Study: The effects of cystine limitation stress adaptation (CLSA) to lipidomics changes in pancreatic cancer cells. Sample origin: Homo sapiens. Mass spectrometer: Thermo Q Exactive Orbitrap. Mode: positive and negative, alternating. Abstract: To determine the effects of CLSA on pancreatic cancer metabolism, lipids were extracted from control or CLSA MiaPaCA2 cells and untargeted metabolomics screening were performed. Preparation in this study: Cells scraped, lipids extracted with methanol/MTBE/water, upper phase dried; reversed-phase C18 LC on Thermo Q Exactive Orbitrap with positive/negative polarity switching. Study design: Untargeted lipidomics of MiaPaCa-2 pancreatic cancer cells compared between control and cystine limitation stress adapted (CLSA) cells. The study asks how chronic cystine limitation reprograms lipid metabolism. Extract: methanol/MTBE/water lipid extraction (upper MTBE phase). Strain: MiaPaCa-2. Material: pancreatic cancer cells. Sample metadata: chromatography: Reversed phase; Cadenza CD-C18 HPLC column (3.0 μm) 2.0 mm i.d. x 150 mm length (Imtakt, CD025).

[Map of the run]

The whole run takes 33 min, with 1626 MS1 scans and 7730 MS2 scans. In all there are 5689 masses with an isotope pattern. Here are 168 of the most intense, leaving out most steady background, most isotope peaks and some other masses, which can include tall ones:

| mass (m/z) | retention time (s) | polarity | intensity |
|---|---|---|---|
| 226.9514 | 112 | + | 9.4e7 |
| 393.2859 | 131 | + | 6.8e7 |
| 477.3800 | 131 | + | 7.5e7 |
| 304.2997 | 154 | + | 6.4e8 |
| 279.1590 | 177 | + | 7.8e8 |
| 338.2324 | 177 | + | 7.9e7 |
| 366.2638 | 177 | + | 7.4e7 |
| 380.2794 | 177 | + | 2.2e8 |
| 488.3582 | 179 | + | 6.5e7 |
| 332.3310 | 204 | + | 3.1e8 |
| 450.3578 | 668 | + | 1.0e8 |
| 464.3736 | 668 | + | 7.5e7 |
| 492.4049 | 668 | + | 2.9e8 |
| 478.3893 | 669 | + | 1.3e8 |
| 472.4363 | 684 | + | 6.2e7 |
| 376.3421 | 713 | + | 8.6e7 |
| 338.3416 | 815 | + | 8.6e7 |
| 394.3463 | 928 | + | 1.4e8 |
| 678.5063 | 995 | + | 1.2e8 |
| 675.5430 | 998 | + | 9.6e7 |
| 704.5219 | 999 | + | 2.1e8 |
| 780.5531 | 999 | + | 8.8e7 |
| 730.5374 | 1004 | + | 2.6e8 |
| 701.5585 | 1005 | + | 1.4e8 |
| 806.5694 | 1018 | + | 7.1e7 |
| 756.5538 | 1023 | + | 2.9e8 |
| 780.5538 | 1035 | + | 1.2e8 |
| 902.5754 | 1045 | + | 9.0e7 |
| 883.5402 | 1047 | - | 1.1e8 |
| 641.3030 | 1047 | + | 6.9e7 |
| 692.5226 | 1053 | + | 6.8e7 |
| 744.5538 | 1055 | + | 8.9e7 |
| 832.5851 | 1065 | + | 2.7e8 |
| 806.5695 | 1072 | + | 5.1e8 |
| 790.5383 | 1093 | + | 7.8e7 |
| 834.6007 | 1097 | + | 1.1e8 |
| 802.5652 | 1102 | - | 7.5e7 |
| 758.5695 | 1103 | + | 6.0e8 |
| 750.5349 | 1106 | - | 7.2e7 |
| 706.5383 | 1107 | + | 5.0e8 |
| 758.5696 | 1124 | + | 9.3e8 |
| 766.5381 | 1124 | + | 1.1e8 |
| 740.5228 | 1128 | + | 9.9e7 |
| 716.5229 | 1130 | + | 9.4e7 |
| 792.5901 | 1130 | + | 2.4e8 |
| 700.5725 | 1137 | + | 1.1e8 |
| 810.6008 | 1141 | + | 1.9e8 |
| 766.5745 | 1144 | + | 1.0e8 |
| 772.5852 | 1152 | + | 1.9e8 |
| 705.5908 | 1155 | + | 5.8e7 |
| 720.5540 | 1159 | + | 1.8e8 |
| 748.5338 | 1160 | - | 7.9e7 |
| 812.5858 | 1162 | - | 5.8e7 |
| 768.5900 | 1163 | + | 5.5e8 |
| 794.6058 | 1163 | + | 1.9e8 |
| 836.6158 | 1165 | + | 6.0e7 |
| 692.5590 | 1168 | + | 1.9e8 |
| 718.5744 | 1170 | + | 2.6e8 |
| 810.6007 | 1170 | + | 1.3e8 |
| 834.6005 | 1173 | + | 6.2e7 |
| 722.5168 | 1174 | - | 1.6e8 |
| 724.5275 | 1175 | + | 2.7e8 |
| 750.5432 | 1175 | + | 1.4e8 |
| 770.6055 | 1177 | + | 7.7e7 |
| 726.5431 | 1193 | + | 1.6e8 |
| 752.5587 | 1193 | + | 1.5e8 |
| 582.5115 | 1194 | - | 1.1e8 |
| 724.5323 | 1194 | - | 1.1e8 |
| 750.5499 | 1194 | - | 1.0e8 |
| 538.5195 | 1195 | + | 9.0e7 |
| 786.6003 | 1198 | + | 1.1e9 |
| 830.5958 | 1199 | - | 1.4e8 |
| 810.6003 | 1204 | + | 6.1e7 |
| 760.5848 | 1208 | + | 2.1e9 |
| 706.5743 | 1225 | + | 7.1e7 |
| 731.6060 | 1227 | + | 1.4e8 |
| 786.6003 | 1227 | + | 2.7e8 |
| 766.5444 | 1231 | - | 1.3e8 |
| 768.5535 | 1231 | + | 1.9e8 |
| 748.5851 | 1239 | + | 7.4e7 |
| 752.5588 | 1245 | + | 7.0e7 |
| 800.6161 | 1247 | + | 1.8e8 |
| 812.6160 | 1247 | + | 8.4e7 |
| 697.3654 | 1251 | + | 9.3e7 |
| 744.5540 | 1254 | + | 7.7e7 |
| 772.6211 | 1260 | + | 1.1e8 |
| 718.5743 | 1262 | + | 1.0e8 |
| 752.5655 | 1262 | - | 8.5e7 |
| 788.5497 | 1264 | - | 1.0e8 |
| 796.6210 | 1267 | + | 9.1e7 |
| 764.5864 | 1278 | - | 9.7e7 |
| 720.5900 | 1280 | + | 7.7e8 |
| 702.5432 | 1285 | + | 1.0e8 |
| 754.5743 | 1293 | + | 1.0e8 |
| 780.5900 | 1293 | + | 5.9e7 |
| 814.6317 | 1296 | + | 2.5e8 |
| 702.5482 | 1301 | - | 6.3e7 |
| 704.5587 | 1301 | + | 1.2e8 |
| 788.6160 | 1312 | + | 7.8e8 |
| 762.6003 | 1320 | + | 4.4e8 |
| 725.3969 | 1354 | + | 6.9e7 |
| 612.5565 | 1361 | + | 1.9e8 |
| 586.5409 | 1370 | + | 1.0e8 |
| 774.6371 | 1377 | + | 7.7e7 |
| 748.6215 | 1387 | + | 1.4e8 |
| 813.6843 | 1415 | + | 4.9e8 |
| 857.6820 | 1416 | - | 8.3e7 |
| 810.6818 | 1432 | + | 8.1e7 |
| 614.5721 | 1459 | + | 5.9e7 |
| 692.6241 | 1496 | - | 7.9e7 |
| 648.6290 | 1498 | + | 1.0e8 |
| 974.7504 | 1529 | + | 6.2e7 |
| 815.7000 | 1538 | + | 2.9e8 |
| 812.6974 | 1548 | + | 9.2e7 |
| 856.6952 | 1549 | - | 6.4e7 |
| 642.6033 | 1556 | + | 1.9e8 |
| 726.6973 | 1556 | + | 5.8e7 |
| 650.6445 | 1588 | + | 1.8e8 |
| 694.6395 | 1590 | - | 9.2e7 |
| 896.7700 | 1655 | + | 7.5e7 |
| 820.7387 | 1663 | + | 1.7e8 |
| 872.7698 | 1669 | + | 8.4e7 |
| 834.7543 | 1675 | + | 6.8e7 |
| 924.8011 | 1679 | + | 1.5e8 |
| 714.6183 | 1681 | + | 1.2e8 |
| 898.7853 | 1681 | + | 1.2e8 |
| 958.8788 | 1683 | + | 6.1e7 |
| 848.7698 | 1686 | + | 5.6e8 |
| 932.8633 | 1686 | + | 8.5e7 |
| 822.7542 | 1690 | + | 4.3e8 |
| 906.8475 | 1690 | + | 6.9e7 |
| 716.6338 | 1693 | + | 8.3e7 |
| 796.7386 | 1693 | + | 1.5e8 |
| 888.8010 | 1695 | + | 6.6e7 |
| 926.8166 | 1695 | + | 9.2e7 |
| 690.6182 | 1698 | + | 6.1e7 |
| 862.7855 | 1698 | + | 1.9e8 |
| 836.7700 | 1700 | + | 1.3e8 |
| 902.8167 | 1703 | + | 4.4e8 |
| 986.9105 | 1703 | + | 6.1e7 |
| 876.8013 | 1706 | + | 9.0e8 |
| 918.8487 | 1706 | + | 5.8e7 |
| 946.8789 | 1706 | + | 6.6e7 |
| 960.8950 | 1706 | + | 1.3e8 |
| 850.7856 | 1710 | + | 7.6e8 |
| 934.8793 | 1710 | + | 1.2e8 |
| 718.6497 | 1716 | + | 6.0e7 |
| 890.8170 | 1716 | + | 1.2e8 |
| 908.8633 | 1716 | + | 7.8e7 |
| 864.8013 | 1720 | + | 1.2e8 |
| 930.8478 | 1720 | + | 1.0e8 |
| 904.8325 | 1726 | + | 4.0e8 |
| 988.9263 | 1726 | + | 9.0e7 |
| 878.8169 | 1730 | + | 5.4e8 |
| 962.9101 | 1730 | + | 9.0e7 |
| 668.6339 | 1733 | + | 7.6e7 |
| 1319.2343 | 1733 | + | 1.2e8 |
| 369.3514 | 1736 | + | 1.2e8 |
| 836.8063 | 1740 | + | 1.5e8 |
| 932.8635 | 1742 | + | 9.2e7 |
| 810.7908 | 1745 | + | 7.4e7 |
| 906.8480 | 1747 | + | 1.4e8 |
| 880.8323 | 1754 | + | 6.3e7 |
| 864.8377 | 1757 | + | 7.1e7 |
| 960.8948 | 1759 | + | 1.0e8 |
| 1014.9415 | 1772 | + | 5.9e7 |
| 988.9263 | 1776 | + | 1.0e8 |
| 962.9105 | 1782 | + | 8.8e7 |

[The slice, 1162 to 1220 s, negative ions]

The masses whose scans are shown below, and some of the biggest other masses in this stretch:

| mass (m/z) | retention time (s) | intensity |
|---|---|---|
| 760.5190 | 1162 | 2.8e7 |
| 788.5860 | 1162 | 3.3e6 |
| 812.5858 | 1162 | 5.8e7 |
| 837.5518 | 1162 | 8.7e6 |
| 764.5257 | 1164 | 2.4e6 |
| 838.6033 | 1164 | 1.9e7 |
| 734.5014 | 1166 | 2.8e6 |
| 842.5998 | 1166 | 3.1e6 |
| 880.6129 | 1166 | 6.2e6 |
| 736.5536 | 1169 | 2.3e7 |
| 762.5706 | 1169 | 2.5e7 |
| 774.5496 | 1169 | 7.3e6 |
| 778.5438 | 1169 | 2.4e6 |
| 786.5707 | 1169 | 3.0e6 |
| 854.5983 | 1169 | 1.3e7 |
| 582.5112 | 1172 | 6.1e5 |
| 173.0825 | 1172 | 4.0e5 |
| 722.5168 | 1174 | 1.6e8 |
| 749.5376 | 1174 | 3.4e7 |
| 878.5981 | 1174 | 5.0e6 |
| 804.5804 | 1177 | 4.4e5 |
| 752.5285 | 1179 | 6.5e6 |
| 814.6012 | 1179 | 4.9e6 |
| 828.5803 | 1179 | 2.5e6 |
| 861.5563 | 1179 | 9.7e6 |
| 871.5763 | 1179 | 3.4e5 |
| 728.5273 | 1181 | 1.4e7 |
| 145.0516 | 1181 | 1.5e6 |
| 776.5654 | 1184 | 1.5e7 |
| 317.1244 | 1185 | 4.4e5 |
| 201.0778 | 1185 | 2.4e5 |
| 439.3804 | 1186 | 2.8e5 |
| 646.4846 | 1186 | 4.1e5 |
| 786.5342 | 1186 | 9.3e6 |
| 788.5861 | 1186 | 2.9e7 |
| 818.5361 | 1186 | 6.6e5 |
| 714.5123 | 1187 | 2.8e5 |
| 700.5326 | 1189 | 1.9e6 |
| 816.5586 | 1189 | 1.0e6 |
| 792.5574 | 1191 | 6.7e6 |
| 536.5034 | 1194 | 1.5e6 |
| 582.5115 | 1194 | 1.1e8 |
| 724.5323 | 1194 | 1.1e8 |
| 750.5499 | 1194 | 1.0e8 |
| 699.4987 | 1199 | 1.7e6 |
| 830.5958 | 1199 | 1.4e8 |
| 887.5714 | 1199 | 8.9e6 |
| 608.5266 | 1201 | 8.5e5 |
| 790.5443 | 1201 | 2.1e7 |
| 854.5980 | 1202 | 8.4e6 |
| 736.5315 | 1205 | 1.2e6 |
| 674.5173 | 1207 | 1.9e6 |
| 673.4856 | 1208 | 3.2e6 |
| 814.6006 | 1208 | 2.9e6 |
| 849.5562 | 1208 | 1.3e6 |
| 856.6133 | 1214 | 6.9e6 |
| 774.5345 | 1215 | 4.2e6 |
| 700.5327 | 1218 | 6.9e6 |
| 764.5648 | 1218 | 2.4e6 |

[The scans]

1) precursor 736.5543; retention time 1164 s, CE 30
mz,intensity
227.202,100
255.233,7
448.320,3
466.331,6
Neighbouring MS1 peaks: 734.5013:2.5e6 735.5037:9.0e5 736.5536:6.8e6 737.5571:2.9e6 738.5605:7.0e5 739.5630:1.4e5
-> Assigned ions: 255.233 C16H31O2-, 227.202 C14H27O2-. Tentatively the lipid PC O-30:0 (C38H78NO7P, [M+HCOO]-).

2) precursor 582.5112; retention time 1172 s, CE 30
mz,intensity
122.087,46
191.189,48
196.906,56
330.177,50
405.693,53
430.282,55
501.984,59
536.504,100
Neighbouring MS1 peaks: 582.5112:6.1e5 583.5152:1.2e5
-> Composition C35H68NO5-; not identified further. Much of the strong signal is not assigned to this ion.

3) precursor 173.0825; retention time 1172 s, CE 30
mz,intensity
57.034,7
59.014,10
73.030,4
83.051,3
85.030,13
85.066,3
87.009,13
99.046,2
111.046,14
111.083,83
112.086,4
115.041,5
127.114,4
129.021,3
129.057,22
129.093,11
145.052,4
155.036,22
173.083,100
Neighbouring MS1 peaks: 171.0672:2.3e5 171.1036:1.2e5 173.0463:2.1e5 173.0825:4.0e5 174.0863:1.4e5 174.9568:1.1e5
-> Mass differences fit CO2 to 129.093. Fragments with one fitting formula: 87.009 C3H3O3-, 85.030 C4H5O2-, 73.030 C3H5O2-, 59.014 C2H3O2-, 57.034 C3H5O-.

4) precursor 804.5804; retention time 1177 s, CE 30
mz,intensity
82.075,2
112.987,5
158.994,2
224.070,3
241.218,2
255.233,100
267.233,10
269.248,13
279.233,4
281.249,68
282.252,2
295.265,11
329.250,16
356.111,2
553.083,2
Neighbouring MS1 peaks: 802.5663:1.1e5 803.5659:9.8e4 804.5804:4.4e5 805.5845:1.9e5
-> Assigned product ions: 329.250 C22H33O2-, 295.265 C19H35O2-, 281.249 C18H33O2-, 269.248 C17H33O2-, 267.233 C17H31O2-, 255.233 C16H31O2-. Likely the lipid PC 34:1 (C42H82NO8P, [M+HCOO]-).

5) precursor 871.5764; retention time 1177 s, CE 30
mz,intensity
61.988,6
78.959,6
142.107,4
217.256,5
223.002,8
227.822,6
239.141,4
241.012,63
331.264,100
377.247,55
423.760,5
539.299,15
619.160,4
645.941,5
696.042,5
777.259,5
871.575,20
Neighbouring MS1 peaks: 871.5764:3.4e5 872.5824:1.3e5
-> Tentatively the lipid PI O-38:4 (C47H85O12P, [M-H]-).

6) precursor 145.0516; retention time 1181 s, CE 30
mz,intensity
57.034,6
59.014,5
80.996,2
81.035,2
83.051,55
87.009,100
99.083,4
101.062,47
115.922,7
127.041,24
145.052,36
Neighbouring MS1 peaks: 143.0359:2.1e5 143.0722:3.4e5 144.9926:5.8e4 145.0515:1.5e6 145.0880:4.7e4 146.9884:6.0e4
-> Best ion formula, uncertain: C6H9O4-.

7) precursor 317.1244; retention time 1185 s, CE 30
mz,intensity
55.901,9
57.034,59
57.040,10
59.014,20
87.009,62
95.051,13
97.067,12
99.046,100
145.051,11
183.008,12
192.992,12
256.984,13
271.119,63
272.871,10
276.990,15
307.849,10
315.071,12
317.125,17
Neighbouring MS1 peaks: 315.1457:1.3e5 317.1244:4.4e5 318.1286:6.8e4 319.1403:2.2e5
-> Best ion formula, uncertain: C14H21O8-. Another ion of the same compound would help confirm this.

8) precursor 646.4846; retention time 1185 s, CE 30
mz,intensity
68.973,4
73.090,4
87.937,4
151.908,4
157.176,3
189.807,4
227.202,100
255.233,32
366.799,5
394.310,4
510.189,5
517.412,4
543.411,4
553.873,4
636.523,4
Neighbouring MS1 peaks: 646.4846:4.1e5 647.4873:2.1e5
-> Tentatively the lipid PE O-30:1 (C35H70NO7P, [M-H]-). This scan alone may not settle the call.

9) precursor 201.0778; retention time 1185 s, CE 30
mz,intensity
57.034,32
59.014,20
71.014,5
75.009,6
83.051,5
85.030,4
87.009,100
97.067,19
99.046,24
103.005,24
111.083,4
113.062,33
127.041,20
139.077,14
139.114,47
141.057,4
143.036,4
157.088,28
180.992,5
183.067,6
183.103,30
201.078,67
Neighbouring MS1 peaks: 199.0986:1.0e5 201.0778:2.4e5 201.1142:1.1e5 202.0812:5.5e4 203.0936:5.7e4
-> Best ion formula, uncertain: C9H13O5-.

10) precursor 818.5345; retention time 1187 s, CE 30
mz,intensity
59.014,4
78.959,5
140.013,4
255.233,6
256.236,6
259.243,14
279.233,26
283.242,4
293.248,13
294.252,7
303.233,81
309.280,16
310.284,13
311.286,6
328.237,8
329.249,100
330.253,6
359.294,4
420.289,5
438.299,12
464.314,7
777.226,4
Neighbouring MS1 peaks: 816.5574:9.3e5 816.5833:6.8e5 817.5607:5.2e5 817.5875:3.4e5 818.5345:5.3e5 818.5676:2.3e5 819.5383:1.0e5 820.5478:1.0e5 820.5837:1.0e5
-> Likely the lipid PS O-40:7 (C46H78NO9P, [M-H]-). This scan alone may not settle the call.

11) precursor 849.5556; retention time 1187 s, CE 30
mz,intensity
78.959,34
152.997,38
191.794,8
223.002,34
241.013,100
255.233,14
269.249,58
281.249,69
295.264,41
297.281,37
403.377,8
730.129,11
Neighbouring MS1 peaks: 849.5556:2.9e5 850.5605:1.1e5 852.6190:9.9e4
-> Likely formula C44H83O13P ([M-H]-, ion C44H82O13P-). Class: Glycerophospholipids.

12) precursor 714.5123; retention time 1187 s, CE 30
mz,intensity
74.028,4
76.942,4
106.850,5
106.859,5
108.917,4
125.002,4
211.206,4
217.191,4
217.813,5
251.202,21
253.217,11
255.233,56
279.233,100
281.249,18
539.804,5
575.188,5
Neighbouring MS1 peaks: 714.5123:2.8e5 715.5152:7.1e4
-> Assigned product ions: 279.233 C18H31O2-, 255.233 C16H31O2-, 251.202 C16H27O2-. Likely formula C39H74NO8P ([M-H]-, ion C39H73NO8P-).

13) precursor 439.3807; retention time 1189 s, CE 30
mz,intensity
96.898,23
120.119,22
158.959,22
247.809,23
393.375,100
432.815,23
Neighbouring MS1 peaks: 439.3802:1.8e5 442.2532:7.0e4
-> Best ion formula, uncertain: C27H51O4-. Much of the strong signal is not assigned to this ion.

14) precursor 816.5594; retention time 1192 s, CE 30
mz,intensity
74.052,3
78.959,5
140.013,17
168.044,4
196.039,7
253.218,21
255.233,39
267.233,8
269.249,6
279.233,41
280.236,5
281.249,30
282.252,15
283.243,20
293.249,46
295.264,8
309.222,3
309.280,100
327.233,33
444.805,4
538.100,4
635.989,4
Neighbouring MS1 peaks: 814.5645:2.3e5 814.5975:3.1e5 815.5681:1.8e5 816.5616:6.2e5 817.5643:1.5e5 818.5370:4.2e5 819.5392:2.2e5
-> Level 3: PE 20:1_22:6 | C47H80NO8P | [M-H]-. Double-bond positions are not determined.

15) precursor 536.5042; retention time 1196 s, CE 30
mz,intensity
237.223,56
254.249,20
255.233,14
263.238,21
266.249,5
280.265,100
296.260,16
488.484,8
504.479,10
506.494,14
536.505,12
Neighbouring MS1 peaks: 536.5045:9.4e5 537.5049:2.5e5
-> Peaks explained: 280.265 C18H34NO-, 237.223 C16H29O-. Cer 34:1;O2, C34H67NO3, [M-H]- (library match).

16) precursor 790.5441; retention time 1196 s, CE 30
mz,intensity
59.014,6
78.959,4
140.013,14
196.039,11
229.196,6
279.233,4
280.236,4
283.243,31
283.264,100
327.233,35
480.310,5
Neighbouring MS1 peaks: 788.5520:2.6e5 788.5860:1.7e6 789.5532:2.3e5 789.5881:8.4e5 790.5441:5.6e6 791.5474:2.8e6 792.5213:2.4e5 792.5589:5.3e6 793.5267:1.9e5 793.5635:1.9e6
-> Assigned ions: 327.233 C22H31O2-, 283.264 C18H35O2-, 283.243 C21H31-, 229.196 C17H25-, 196.039 C5H11NO5P-, 140.013 C2H7NO4P-. Likely formula C45H78NO8P ([M-H]-, ion C45H77NO8P-). Class: Glycerophospholipids.

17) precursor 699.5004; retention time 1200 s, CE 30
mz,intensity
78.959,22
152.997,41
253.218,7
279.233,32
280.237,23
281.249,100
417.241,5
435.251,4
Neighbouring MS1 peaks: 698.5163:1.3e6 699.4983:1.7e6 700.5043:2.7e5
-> PA 18:1_18:1, C39H73O8P, [M-H]-; phosphatidic acid by its class-specific fragments.

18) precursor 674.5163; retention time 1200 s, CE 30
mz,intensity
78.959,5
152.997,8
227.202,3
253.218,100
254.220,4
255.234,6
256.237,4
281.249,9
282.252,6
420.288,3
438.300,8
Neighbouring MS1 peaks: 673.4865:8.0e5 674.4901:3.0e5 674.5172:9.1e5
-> Likely formula C37H74NO7P ([M-H]-, ion C37H73NO7P-).

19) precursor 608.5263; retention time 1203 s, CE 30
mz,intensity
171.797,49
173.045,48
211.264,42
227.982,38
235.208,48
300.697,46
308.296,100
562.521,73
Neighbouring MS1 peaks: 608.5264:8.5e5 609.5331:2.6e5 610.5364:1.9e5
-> Assigned ions: 562.521 C36H68NO3-, 308.296 C20H38NO-. Composition C37H70NO5-; not identified further.

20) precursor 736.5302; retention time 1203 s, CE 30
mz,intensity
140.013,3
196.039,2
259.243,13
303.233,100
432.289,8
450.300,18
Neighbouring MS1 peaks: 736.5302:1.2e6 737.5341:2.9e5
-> Best ion formula, uncertain: C42H75NO7P-.

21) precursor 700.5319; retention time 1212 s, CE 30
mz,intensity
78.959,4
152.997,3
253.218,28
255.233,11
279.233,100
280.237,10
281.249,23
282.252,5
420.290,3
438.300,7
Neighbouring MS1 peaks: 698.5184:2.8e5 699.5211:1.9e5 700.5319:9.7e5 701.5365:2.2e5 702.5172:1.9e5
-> Likely formula C39H76NO7P ([M-H]-, ion C39H75NO7P-). Class: Glycerophospholipids.

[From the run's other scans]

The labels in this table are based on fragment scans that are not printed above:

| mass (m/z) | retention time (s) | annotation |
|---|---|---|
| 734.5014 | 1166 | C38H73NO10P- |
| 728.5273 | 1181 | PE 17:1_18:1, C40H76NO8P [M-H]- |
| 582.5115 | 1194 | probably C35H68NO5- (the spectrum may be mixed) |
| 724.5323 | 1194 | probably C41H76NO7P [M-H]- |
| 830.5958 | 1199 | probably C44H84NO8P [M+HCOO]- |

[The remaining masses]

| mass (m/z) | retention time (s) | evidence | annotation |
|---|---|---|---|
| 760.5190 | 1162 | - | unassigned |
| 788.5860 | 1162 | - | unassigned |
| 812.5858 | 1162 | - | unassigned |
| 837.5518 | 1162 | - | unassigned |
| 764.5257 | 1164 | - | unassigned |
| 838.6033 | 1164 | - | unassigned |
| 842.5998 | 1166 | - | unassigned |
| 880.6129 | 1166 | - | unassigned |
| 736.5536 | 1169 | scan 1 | tentatively PC O-30:0, C38H78NO7P [M+HCOO]- |
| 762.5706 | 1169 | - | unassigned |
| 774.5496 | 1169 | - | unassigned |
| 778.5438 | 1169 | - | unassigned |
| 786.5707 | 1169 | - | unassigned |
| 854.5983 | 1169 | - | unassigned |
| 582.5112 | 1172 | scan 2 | probably C35H68NO5- (the spectrum may be mixed) |
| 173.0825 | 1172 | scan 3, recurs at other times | unassigned (perhaps background, or a peak's tail) |
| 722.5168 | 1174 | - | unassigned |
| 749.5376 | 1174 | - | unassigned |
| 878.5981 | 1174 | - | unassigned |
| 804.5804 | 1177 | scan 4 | likely PC 34:1, C42H82NO8P [M+HCOO]- |
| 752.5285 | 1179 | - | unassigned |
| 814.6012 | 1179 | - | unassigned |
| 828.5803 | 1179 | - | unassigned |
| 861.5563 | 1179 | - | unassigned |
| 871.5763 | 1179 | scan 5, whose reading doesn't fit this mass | unassigned |
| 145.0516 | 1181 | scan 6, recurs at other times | tentatively C6H9O4- (perhaps background, or a peak's tail) |
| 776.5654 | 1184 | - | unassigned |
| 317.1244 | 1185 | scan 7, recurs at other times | tentatively C14H21O8- (perhaps background, or a peak's tail) |
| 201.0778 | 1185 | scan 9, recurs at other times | tentatively C9H13O5- (perhaps background, or a peak's tail) |
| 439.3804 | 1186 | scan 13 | tentatively C27H51O4- (the spectrum may be mixed) |
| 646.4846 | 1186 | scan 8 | tentatively PE O-30:1, C35H70NO7P [M-H]- |
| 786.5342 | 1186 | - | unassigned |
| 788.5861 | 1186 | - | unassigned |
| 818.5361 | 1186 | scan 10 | likely PS O-40:7, C46H78NO9P [M-H]- |
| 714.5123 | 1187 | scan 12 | probably C39H74NO8P [M-H]- |
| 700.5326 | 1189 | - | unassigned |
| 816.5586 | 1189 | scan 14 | PE 20:1_22:6, C47H80NO8P [M-H]- |
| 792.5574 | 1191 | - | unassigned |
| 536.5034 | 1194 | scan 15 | putatively Cer 34:1;O2, C34H67NO3 [M-H]- |
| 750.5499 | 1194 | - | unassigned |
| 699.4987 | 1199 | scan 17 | PA 18:1_18:1, C39H73O8P [M-H]- |
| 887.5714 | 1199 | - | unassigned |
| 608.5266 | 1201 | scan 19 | C37H70NO5- |
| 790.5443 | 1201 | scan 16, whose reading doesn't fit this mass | unassigned |
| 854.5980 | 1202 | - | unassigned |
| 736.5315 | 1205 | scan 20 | tentatively C42H75NO7P- |
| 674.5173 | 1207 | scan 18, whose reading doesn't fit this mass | unassigned |
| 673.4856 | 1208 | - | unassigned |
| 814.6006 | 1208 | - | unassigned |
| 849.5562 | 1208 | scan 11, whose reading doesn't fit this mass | unassigned |
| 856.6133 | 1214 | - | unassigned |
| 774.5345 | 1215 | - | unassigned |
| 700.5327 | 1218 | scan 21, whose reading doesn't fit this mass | unassigned |
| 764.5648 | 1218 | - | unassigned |